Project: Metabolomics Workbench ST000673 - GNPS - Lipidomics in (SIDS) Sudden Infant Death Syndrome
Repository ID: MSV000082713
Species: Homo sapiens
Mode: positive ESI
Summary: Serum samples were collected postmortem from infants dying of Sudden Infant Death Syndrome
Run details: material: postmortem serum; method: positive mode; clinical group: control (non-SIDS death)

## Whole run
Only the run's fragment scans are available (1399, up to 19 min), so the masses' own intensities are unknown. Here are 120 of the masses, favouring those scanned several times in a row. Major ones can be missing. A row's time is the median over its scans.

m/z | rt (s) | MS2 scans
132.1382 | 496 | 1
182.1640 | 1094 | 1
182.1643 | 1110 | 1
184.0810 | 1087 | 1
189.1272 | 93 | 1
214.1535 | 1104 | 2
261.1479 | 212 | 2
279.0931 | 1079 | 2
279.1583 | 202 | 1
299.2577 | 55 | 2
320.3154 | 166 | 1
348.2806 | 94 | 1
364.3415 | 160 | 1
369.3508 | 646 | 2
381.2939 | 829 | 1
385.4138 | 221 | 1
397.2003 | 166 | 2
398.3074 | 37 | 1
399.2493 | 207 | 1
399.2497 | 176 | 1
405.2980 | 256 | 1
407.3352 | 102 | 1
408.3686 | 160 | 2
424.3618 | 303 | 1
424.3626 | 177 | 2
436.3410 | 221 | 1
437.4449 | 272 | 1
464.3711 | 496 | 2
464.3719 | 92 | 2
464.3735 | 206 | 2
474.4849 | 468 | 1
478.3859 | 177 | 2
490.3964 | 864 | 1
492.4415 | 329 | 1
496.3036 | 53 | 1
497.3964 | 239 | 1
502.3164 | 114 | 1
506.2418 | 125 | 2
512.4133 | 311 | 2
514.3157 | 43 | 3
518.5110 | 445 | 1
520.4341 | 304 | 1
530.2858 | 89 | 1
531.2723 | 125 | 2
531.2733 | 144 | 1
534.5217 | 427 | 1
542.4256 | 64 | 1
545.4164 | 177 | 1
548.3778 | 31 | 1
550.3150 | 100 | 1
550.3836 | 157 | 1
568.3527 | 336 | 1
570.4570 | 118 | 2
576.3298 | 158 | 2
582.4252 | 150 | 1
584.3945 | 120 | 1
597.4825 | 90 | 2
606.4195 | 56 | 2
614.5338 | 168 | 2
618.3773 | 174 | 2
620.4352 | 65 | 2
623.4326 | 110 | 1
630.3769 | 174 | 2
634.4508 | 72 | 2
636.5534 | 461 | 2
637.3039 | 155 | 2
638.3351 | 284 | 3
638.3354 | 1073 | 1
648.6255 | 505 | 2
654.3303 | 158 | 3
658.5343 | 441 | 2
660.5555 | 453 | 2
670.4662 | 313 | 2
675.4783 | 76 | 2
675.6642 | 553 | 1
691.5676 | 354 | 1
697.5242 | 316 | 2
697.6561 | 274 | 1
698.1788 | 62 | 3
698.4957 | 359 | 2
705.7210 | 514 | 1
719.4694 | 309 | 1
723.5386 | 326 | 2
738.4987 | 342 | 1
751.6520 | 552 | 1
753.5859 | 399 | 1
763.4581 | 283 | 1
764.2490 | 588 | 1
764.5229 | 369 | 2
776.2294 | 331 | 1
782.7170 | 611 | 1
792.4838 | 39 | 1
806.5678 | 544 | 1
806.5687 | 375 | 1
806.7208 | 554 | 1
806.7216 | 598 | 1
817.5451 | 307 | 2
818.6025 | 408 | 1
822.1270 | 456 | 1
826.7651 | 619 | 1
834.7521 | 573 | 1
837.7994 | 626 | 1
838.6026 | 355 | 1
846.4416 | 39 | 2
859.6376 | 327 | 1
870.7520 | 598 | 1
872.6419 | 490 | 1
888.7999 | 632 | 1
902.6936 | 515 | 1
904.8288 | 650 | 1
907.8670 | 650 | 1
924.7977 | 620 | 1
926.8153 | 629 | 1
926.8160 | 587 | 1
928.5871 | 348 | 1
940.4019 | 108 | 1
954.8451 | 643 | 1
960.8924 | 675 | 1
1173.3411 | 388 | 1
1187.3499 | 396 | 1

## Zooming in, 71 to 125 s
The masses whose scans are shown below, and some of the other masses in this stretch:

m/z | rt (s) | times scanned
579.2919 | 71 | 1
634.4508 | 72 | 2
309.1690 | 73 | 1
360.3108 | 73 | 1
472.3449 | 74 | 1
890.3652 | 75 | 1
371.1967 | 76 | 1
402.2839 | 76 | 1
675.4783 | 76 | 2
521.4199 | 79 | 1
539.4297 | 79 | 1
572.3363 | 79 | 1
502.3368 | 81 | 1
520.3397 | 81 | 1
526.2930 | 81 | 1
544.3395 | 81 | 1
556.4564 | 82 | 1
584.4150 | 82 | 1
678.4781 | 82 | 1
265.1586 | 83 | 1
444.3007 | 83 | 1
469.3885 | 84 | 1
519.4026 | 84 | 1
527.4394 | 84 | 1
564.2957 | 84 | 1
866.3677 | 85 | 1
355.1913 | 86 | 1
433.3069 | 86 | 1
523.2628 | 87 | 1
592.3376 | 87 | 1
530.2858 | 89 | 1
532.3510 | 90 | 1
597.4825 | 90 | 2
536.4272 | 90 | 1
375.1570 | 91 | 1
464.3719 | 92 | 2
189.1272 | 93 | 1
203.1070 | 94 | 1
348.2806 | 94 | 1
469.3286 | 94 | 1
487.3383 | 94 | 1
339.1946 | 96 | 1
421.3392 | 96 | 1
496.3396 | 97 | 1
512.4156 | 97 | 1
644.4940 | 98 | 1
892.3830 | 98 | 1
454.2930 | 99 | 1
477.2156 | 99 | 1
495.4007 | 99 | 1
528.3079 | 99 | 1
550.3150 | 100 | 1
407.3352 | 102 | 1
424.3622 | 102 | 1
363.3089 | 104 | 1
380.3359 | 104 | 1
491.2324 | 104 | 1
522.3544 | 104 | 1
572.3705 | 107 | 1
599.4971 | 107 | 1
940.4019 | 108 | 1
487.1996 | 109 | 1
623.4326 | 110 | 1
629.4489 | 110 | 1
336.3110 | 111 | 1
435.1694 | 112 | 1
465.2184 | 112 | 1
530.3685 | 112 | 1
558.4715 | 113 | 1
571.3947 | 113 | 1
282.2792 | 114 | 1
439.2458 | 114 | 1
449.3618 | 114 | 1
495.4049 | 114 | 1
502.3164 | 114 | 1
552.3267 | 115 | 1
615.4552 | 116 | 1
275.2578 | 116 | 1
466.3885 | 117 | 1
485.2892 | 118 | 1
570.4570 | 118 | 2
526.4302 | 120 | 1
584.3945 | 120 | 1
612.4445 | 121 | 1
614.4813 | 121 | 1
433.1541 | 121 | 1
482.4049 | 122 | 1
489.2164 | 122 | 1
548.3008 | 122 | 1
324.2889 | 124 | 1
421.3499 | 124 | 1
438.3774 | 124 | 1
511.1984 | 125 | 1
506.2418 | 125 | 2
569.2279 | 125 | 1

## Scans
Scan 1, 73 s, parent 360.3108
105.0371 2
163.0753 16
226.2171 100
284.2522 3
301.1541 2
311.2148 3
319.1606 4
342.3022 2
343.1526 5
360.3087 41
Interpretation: Ion formula C20H42NO4+; adduct and structure open. (p = 0.90).
Annotated peaks:
226.2171 C14H28NO+
360.3087 C20H42NO4+ (precursor)

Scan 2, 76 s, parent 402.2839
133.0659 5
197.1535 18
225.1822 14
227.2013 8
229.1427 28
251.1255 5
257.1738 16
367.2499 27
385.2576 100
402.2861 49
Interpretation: Best formula C21H36O6 as [M+NH4]+; not identified further.
Annotated peaks:
197.1535 C12H21O2+
227.2013 C14H27O2+
229.1427 C12H21O4+
257.1738 C14H25O4+
367.2499 C21H35O5+ loss of H2O + NH3
385.2576 C21H37O6+ loss of NH3
402.2861 C21H40NO6+ (precursor)

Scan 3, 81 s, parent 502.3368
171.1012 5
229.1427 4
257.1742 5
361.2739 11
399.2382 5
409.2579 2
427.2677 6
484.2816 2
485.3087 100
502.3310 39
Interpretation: Likely formula C26H44O8 ([M+NH4]+, ion C26H48NO8+). (p = 0.96).
Annotated peaks:
171.1012 C9H15O3+
257.1742 C14H25O4+
361.2739 C23H37O3+
399.2382 C21H35O7+
427.2677 C23H39O7+ loss of C3H9NO
485.3087 C26H45O8+ loss of NH3

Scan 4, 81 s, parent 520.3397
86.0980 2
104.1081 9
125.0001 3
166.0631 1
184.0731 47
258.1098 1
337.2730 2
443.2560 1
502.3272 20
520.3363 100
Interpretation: Fragments are those of a lysophosphatidylcholine. Mass fits LPC 18:2, C26H50NO7P, as [M+H]+.
Annotated peaks:
125.0001 C2H6O4P+
184.0731 C5H15NO4P+
337.2730 C21H37O3+
502.3272 C26H49NO6P+ loss of H2O
520.3363 C26H51NO7P+ (precursor)

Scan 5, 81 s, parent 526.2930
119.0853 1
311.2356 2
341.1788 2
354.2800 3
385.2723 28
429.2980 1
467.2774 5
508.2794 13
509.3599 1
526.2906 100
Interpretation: [M+H]+ of LPE 22:6, C27H44NO7P (rule-based lipid annotation).
Annotated peaks:
354.2800 C24H36NO+
385.2723 C25H37O3+
429.2980 C27H41O4+ loss of H4NO3P
467.2774 C25H42NO5P+•
508.2794 C27H43NO6P+ loss of H2O
526.2906 C27H45NO7P+ (precursor)

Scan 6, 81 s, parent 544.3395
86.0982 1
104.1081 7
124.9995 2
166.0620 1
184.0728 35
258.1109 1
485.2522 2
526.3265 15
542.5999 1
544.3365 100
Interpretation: lysophosphatidylcholine; LPC 20:4; C28H50NO7P; [M+H]+.
Annotated peaks:
124.9995 C2H6O4P+
184.0728 C5H15NO4P+
526.3265 C28H49NO6P+ loss of H2O
544.3365 C28H51NO7P+ (precursor)

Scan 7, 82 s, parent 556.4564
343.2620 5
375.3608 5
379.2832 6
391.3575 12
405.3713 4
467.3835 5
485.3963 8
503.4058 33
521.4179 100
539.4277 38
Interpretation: Ion formula probably C32H62NO6+. (p = 0.59).
Annotated peaks:
375.3608 C26H47O+
391.3575 C26H47O2+
405.3713 C27H49O2+
485.3963 C32H53O3+
503.4058 C32H55O4+ loss of 2 H2O + NH3
521.4179 C32H57O5+ loss of H2O + NH3
539.4277 C32H59O6+ loss of NH3
Chance of each structure for C32H58O6 [M+NH4]+:
13,20-dioxodotriacontanedioic acid, O=C(O)CCCCCCCCCCCC(=O)CCCCCCC(=O)CCCCCCCCCCCC(=O)O: 0.34
something else: 0.66

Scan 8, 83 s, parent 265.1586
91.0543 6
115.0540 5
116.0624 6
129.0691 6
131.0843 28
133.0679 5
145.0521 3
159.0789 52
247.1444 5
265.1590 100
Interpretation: By mass alone: 129.0691 C10H9+, 115.0540 C9H7+, 91.0543 C7H7+.

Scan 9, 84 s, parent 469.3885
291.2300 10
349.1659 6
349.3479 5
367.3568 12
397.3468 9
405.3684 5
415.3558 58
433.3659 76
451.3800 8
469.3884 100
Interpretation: Likely formula C28H52O5 ([M+H]+, ion C28H53O5+). (p = 0.87).
Annotated peaks:
349.3479 C24H45O+
367.3568 C24H47O2+
397.3468 C28H45O+
415.3558 C28H47O2+ loss of 3 H2O
433.3659 C28H49O3+ loss of 2 H2O
451.3800 C28H51O4+ loss of H2O
469.3884 C28H53O5+ (precursor)

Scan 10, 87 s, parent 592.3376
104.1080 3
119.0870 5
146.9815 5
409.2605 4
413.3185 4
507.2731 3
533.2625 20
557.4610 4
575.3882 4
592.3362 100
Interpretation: A weak lead: LPC 22:5, C30H52NO7P, [M+Na]+. (p = 0.66).
Annotated peaks:
104.1080 C5H14NO+
146.9815 C2H5NaO4P+
533.2625 C27H43NaO7P+ loss of C3H9N
592.3362 C30H52NNaO7P+ (precursor)

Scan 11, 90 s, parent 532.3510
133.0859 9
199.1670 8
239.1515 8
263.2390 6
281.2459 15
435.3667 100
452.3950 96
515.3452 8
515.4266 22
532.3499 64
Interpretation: [M+NH4]+ of C24H50O9S; a weak lead is CCCCCCCCCCCCCCOCCOCCOCCOCCOCCOS(=O)(=O)O or something close to it.

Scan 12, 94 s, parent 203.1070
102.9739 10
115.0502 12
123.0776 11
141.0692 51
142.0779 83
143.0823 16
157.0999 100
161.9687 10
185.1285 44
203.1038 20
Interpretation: Ion formula probably C13H15O2+. The call may need more than this one scan.

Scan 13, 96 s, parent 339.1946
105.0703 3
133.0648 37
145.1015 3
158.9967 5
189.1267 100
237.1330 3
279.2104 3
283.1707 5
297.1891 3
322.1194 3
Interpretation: Ion formula C22H27O3+; adduct and structure open. (p = 0.99).
Annotated peaks:
133.0648 C9H9O+
189.1267 C13H17O+
283.1707 C19H23O2+ loss of C3H4O

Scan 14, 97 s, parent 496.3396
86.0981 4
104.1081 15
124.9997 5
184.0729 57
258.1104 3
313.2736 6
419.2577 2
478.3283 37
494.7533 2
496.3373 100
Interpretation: [M+H]+ of LPC 16:0, C24H50NO7P (rule-based lipid annotation).
Annotated peaks:
124.9997 C2H6O4P+
184.0729 C5H15NO4P+
258.1104 C8H21NO6P+
313.2736 C19H37O3+
478.3283 C24H49NO6P+ loss of H2O
496.3373 C24H51NO7P+ (precursor)

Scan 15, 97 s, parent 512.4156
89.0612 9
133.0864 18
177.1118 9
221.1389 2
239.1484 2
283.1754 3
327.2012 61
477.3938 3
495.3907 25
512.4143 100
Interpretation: Likely formula C26H54O8 ([M+NH4]+, ion C26H58NO8+). (p = 0.97).
Annotated peaks:
133.0864 C6H13O3+
177.1118 C8H17O4+
239.1484 C10H23O6+
283.1754 C12H27O7+
327.2012 C14H31O8+
495.3907 C26H55O8+ loss of NH3
512.4143 C26H58NO8+ (precursor)
Chance of each structure for C26H54O8 [M+NH4]+:
Dodecylheptaglycol, CCCCCCCCCCCCOCCOCCOCCOCCOCCOCCOCCO: 0.14
CCCCCCCCCCC(C)OCCOCCOCCOCCOCCOCCOCCO (in silico): 0.07
CCCCCCCC(CCCC)OCCOCCOCCOCCOCCOCCOCCO: 0.06
something else: 0.73

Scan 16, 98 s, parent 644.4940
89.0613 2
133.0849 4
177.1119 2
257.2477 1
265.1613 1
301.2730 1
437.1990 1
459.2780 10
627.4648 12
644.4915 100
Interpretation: [M+NH4]+ of C32H66O11; a weak lead is CCCCCCCCCCCCOCCOCCOCCOCCOCCOCCOCCOCCOCCOCCO or something close to it. (p = 0.55).
Annotated peaks:
133.0849 C6H13O3+
177.1119 C8H17O4+
257.2477 C16H33O2+
301.2730 C18H37O3+
459.2780 C20H43O11+
627.4648 C32H67O11+ loss of NH3
644.4915 C32H70NO11+ (precursor)

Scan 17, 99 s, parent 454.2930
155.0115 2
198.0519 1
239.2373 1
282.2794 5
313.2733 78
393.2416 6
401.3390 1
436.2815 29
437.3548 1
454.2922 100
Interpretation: Lipid: LPE 16:0 (C21H44NO7P, [M+H]+).
Annotated peaks:
282.2794 C18H36NO+
313.2733 C19H37O3+
393.2416 C19H38O6P+ loss of C2H7NO
436.2815 C21H43NO6P+ loss of H2O
454.2922 C21H45NO7P+ (precursor)

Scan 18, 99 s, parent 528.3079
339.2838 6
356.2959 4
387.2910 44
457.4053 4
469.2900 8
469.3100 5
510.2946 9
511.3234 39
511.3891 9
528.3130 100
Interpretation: Fragments are those of a lysophosphatidylethanolamine. Mass fits LPE 22:5, C27H46NO7P, as [M+H]+.
Annotated peaks:
356.2959 C24H38NO+
387.2910 C25H39O3+
469.3100 C26H46O5P+ loss of CHNO2
510.2946 C27H45NO6P+ loss of H2O
528.3130 C27H47NO7P+ (precursor)

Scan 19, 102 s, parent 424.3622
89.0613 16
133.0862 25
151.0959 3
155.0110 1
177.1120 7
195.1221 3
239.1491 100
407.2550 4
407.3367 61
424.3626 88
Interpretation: Laureth-5, CCCCCCCCCCCCOCCOCCOCCOCCOCCO or a close isomer (C22H46O6, [M+NH4]+). (p = 0.95).
Annotated peaks:
239.1491 C10H23O6+
407.3367 C22H47O6+ loss of NH3
424.3626 C22H50NO6+ (precursor)
Chance of each structure for C22H46O6 [M+NH4]+:
Laureth-5, CCCCCCCCCCCCOCCOCCOCCOCCOCCO: 0.39
CCCCCCCCCCC(C)OCCOCCOCCOCCOCCO: 0.04
something else: 0.57

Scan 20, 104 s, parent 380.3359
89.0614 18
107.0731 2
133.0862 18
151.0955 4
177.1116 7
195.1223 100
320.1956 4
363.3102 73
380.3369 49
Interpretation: [M+NH4]+ of C20H42O5; probably 3,6,9,12-Tetraoxatetracosan-1-ol, CCCCCCCCCCCCOCCOCCOCCOCCO or a near isomer. (p = 0.79).
Annotated peaks:
195.1223 C8H19O5+
363.3102 C20H43O5+ loss of NH3
380.3369 C20H46NO5+ (precursor)

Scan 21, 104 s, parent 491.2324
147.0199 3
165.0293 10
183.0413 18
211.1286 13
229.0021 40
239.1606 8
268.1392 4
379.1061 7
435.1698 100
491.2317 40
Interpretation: Ion formula probably C23H41O7P2+. (p = 0.59).
Annotated peaks:
229.0021 C5H11O6P2+
379.1061 C15H25O7P2+
435.1698 C19H33O7P2+ loss of C4H8
491.2317 C23H41O7P2+ (precursor)

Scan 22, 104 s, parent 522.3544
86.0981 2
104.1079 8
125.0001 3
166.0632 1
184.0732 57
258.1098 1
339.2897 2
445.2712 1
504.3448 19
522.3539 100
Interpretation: Fragments are those of a lysophosphatidylcholine. Mass fits LPC 18:1, C26H52NO7P, as [M+H]+.
Annotated peaks:
104.1079 C5H14NO+
125.0001 C2H6O4P+
184.0732 C5H15NO4P+
339.2897 C21H39O3+
504.3448 C26H51NO6P+ loss of H2O
522.3539 C26H53NO7P+ (precursor)

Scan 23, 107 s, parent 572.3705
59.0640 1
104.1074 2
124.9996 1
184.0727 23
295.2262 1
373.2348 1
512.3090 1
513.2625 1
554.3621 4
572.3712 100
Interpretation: lysophosphatidylcholine; LPC 22:4; C30H54NO7P; [M+H]+.
Annotated peaks:
104.1074 C5H14NO+
184.0727 C5H15NO4P+
295.2262 C18H31O3+
554.3621 C30H53NO6P+ loss of H2O
572.3712 C30H55NO7P+ (precursor)

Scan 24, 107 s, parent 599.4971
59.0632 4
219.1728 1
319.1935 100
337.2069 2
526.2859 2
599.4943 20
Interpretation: Ion formula probably C34H67N2O6+. This ion alone may not settle the call.

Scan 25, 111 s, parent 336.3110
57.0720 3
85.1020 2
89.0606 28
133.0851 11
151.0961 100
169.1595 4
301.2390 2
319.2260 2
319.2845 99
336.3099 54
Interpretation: [M+NH4]+ of C18H38O4; probably Triethylene Glycol Monododecyl Ether, CCCCCCCCCCCCOCCOCCOCCO or a near isomer. (p = 0.80).
Annotated peaks:
151.0961 C6H15O4+
319.2845 C18H39O4+ loss of NH3
336.3099 C18H42NO4+ (precursor)

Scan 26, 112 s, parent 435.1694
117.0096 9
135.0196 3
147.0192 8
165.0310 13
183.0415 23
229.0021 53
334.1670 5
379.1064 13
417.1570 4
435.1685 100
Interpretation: Likely formula C19H32O7P2 ([M+H]+, ion C19H33O7P2+). (p = 0.93).
Annotated peaks:
135.0196 C4H8O3P+
165.0310 C5H10O4P+
229.0021 C5H11O6P2+
334.1670 C19H27O3P+•
379.1064 C15H25O7P2+ loss of C4H8
417.1570 C19H31O6P2+ loss of H2O
435.1685 C19H33O7P2+ (precursor)
Chance of each structure for C19H32O7P2 [M+H]+:
CC(C)(C)c1ccc(OP2OCC(CO)(COP(O)O)CO2)c(C(C)(C)C)c1 (in silico): 0.20
something else: 0.80

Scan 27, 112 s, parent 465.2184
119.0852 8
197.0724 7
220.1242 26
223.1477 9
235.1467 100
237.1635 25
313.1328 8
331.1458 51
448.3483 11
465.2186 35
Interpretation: By mass alone: 119.0852 C9H11+. Ranked ion formulas (unconfirmed): C28H34O4P+, score 0.35.

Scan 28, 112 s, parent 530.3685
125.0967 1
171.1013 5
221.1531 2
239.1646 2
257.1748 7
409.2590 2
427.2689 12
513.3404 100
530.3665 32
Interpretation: Likely formula C28H48O8 ([M+NH4]+, ion C28H52NO8+). (p = 0.84).
Annotated peaks:
171.1013 C9H15O3+
257.1748 C14H25O4+
427.2689 C23H39O7+
513.3404 C28H49O8+ loss of NH3
530.3665 C28H52NO8+ (precursor)
Chance of each structure for C28H48O8 [M+NH4]+:
CC1(C)COC(=O)CCCCCCCC(=O)OCC(C)(C)COC(=O)CCCCCCCC(=O)OC1 (in silico): 0.14
something else: 0.86

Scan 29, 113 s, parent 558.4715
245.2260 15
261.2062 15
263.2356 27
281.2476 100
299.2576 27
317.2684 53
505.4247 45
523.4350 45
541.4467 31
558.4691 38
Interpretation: Ion formula probably C32H64NO6+. (p = 0.89).
Annotated peaks:
245.2260 C18H29+
261.2062 C14H29O4+
263.2356 C18H31O+
281.2476 C18H33O2+
299.2576 C18H35O3+
317.2684 C18H37O4+
505.4247 C32H57O4+ loss of 2 H2O + NH3
523.4350 C32H59O5+ loss of H2O + NH3
541.4467 C32H61O6+ loss of NH3
558.4691 C32H64NO6+ (precursor)

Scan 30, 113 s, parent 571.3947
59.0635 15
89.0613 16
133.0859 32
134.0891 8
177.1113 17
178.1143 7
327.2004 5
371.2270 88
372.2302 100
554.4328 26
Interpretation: Ion formula probably C30H55N2O8+. This ion alone may not settle the call.

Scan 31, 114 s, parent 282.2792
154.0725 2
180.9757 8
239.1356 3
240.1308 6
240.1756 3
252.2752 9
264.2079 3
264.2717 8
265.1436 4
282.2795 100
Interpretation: Ion formula C18H36NO+; adduct and structure open. A better scan would help confirm this.

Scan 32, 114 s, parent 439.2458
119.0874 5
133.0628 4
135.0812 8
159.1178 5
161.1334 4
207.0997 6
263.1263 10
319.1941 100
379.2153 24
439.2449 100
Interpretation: By mass alone: 159.1178 C12H15+, 135.0812 C9H11O+.

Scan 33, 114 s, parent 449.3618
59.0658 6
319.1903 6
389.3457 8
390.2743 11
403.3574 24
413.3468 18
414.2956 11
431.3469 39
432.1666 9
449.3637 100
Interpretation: Ion formula C28H49O4+; adduct and structure open. This ion alone may not settle the call.

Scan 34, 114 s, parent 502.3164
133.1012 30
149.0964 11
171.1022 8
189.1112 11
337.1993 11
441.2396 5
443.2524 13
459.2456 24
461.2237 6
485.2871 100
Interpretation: Ranked ion formulas (unconfirmed): C29H44NO6+, score 0.70. If right, neutral C29H40O6, [M+NH4]+. If C29H44NO6+: assigned ions: 485.2871 C29H41O6+, 337.1993 C19H29O5+, 189.1112 C9H17O4+, 171.1022 C9H15O3+, 149.0964 C10H13O+, 133.1012 C10H13+. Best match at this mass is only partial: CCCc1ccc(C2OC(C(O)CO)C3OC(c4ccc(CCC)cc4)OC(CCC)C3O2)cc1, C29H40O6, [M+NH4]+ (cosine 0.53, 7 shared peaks).

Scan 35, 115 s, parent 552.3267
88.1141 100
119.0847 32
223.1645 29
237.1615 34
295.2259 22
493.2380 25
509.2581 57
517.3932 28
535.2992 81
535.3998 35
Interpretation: Precursor loses NH3 to 535.2992. By mass alone: 119.0847 C9H11+.

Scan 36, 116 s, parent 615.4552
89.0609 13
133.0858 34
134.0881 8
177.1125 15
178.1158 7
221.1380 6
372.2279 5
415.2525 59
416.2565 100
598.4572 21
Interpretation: Ion formula probably C36H64NaO6+. This ion alone may not settle the call.

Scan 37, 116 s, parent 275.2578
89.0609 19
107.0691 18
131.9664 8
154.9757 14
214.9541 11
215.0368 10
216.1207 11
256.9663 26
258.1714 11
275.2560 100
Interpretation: Ion formula probably C16H35O3+. The call may need more than this one scan.

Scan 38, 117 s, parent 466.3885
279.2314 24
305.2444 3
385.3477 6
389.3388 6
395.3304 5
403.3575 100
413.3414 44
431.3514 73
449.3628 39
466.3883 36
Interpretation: Ion formula C28H52NO4+; adduct and structure open. (p = 1.00).
Annotated peaks:
279.2314 C18H31O2+
385.3477 C27H45O+
389.3388 C26H45O2+ loss of C2H7NO2
395.3304 C28H43O+
403.3575 C27H47O2+ loss of CH5NO2
413.3414 C28H45O2+ loss of 2 H2O + NH3
431.3514 C28H47O3+ loss of H2O + NH3
449.3628 C28H49O4+ loss of NH3
466.3883 C28H52NO4+ (precursor)

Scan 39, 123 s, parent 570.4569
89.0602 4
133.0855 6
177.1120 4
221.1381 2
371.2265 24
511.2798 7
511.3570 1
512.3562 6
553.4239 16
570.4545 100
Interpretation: Likely formula C29H60O9 ([M+NH4]+, ion C29H64NO9+). A better scan would help confirm this. (p = 0.89).
Annotated peaks:
89.0602 C4H9O2+
133.0855 C6H13O3+
177.1120 C8H17O4+
221.1381 C10H21O5+
371.2265 C16H35O9+
570.4545 C29H64NO9+ (precursor)
Chance of each structure for C29H60O9 [M+NH4]+:
CCCCCCCCCCCC(C)OCCOCCOCCOCCOCCOCCOCCOCCO: 0.19
CCCCCCCCCCCCCOCCOCCOCCOCCOCCOCCOCCOCCO: 0.05
something else: 0.76

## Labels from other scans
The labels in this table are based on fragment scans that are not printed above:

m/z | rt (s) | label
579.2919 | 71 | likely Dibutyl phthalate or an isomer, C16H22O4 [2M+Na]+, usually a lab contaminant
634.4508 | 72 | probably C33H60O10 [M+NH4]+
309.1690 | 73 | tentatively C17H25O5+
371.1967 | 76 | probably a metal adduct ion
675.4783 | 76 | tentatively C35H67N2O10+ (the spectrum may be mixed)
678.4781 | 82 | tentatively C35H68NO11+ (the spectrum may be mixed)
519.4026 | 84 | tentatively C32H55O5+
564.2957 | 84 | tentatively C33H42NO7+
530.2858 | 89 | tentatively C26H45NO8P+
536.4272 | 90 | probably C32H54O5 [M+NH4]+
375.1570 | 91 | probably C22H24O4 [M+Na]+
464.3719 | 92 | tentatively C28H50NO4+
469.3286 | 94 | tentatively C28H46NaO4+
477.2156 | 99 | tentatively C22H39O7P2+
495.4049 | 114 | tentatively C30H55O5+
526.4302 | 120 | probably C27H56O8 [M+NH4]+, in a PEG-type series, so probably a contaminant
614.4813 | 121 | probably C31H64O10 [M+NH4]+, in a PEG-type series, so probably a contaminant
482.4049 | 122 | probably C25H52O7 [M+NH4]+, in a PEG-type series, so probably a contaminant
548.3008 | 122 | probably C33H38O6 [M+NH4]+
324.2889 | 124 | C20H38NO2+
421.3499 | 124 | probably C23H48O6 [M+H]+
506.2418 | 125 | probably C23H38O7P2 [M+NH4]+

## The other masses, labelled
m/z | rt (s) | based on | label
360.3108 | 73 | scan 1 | C20H42NO4+
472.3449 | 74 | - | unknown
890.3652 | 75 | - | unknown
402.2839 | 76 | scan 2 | probably C21H36O6 [M+NH4]+
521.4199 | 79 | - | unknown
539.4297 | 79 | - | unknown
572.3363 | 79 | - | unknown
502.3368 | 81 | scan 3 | probably C26H44O8 [M+NH4]+
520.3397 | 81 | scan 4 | LPC 18:2, C26H50NO7P [M+H]+
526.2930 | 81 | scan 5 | LPE 22:6, C27H44NO7P [M+H]+
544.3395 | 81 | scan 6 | LPC 20:4, C28H50NO7P [M+H]+
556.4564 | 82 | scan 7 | tentatively C32H62NO6+
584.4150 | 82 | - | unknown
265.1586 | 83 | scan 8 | unknown
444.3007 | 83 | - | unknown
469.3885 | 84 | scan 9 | probably C28H52O5 [M+H]+
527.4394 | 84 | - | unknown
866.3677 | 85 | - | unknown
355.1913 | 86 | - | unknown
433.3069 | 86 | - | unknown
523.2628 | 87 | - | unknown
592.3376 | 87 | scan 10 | tentatively LPC 22:5, C30H52NO7P [M+Na]+
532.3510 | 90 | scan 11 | tentatively CCCCCCCCCCCCCCOCCOCCOCCOCCOCCOS(=O)(=O)O or an isomer, C24H50O9S [M+NH4]+, usually a lab contaminant
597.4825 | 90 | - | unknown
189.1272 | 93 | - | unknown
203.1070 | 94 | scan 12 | tentatively C13H15O2+
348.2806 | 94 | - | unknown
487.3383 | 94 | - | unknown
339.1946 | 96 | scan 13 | C22H27O3+
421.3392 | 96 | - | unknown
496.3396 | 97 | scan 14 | LPC 16:0, C24H50NO7P [M+H]+
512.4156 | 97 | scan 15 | probably C26H54O8 [M+NH4]+
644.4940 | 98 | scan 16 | tentatively CCCCCCCCCCCCOCCOCCOCCOCCOCCOCCOCCOCCOCCOCCO or an isomer, C32H66O11 [M+NH4]+, usually a lab contaminant
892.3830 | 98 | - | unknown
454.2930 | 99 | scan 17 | LPE 16:0, C21H44NO7P [M+H]+
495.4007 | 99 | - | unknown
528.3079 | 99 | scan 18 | LPE 22:5, C27H46NO7P [M+H]+
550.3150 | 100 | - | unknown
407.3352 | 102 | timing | probably [M+H]+ of the molecule that gives 424.3622 (Laureth-5 or an isomer), usually a lab contaminant
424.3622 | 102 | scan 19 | Laureth-5 or an isomer, C22H46O6 [M+NH4]+, usually a lab contaminant
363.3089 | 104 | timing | probably [M+H]+ of the molecule that gives 380.3359 (likely 3,6,9,12-Tetraoxatetracosan-1-ol or an isomer), usually a lab contaminant
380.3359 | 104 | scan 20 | likely 3,6,9,12-Tetraoxatetracosan-1-ol or an isomer, C20H42O5 [M+NH4]+, usually a lab contaminant
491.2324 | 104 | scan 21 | tentatively C23H41O7P2+
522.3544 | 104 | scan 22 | LPC 18:1, C26H52NO7P [M+H]+
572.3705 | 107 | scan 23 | LPC 22:4, C30H54NO7P [M+H]+
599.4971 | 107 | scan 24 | tentatively C34H67N2O6+
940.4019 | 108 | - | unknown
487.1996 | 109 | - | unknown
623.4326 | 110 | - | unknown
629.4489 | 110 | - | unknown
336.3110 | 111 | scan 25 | likely Triethylene Glycol Monododecyl Ether or an isomer, C18H38O4 [M+NH4]+, usually a lab contaminant
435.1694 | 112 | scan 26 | probably C19H32O7P2 [M+H]+
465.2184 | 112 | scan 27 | unknown
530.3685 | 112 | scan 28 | probably C28H48O8 [M+NH4]+
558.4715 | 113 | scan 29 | tentatively C32H64NO6+
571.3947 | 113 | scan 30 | tentatively C30H55N2O8+
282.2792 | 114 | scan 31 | probably C18H36NO+
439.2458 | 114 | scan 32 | unknown
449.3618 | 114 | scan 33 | probably C28H49O4+
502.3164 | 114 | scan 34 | unknown
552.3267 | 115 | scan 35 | unknown
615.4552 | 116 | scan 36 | tentatively C36H64NaO6+
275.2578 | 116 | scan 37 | tentatively C16H35O3+
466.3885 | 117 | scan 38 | C28H52NO4+
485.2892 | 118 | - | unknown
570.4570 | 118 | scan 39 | probably C29H60O9 [M+NH4]+, in a PEG-type series, so probably a contaminant
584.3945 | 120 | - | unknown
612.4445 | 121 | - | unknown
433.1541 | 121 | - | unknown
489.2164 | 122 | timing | probably [M+H]+ of the molecule that gives 506.2418 (C23H38O7P2)
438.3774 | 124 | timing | probably [M+NH4]+ of the molecule that gives 421.3499 (C23H48O6)
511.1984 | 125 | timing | probably [M+Na]+ of the molecule that gives 506.2418 (C23H38O7P2)
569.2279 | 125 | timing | probably [M+K]+ of the molecule that gives 548.3008 (C33H38O6)

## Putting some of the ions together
- At 102 s, 2 masses probably come from one molecule, Laureth-5 or an isomer (C22H46O6), usually a lab contaminant: 424.3622 [M+NH4]+ and 407.3352 [M+H]+.
- At 104 s, 2 masses probably come from one molecule, likely 3,6,9,12-Tetraoxatetracosan-1-ol or an isomer (C20H42O5), usually a lab contaminant: 380.3359 [M+NH4]+ and 363.3089 [M+H]+.
- At 122 s, 2 masses probably come from one molecule, C33H38O6: 548.3008 [M+NH4]+ and 569.2279 [M+K]+.
- At 124 s, 2 masses probably come from one molecule, C23H48O6: 421.3499 [M+H]+ and 438.3774 [M+NH4]+.
- At 125 s, 3 masses probably come from one molecule, C23H38O7P2: 506.2418 [M+NH4]+, 489.2164 [M+H]+ and 511.1984 [M+Na]+.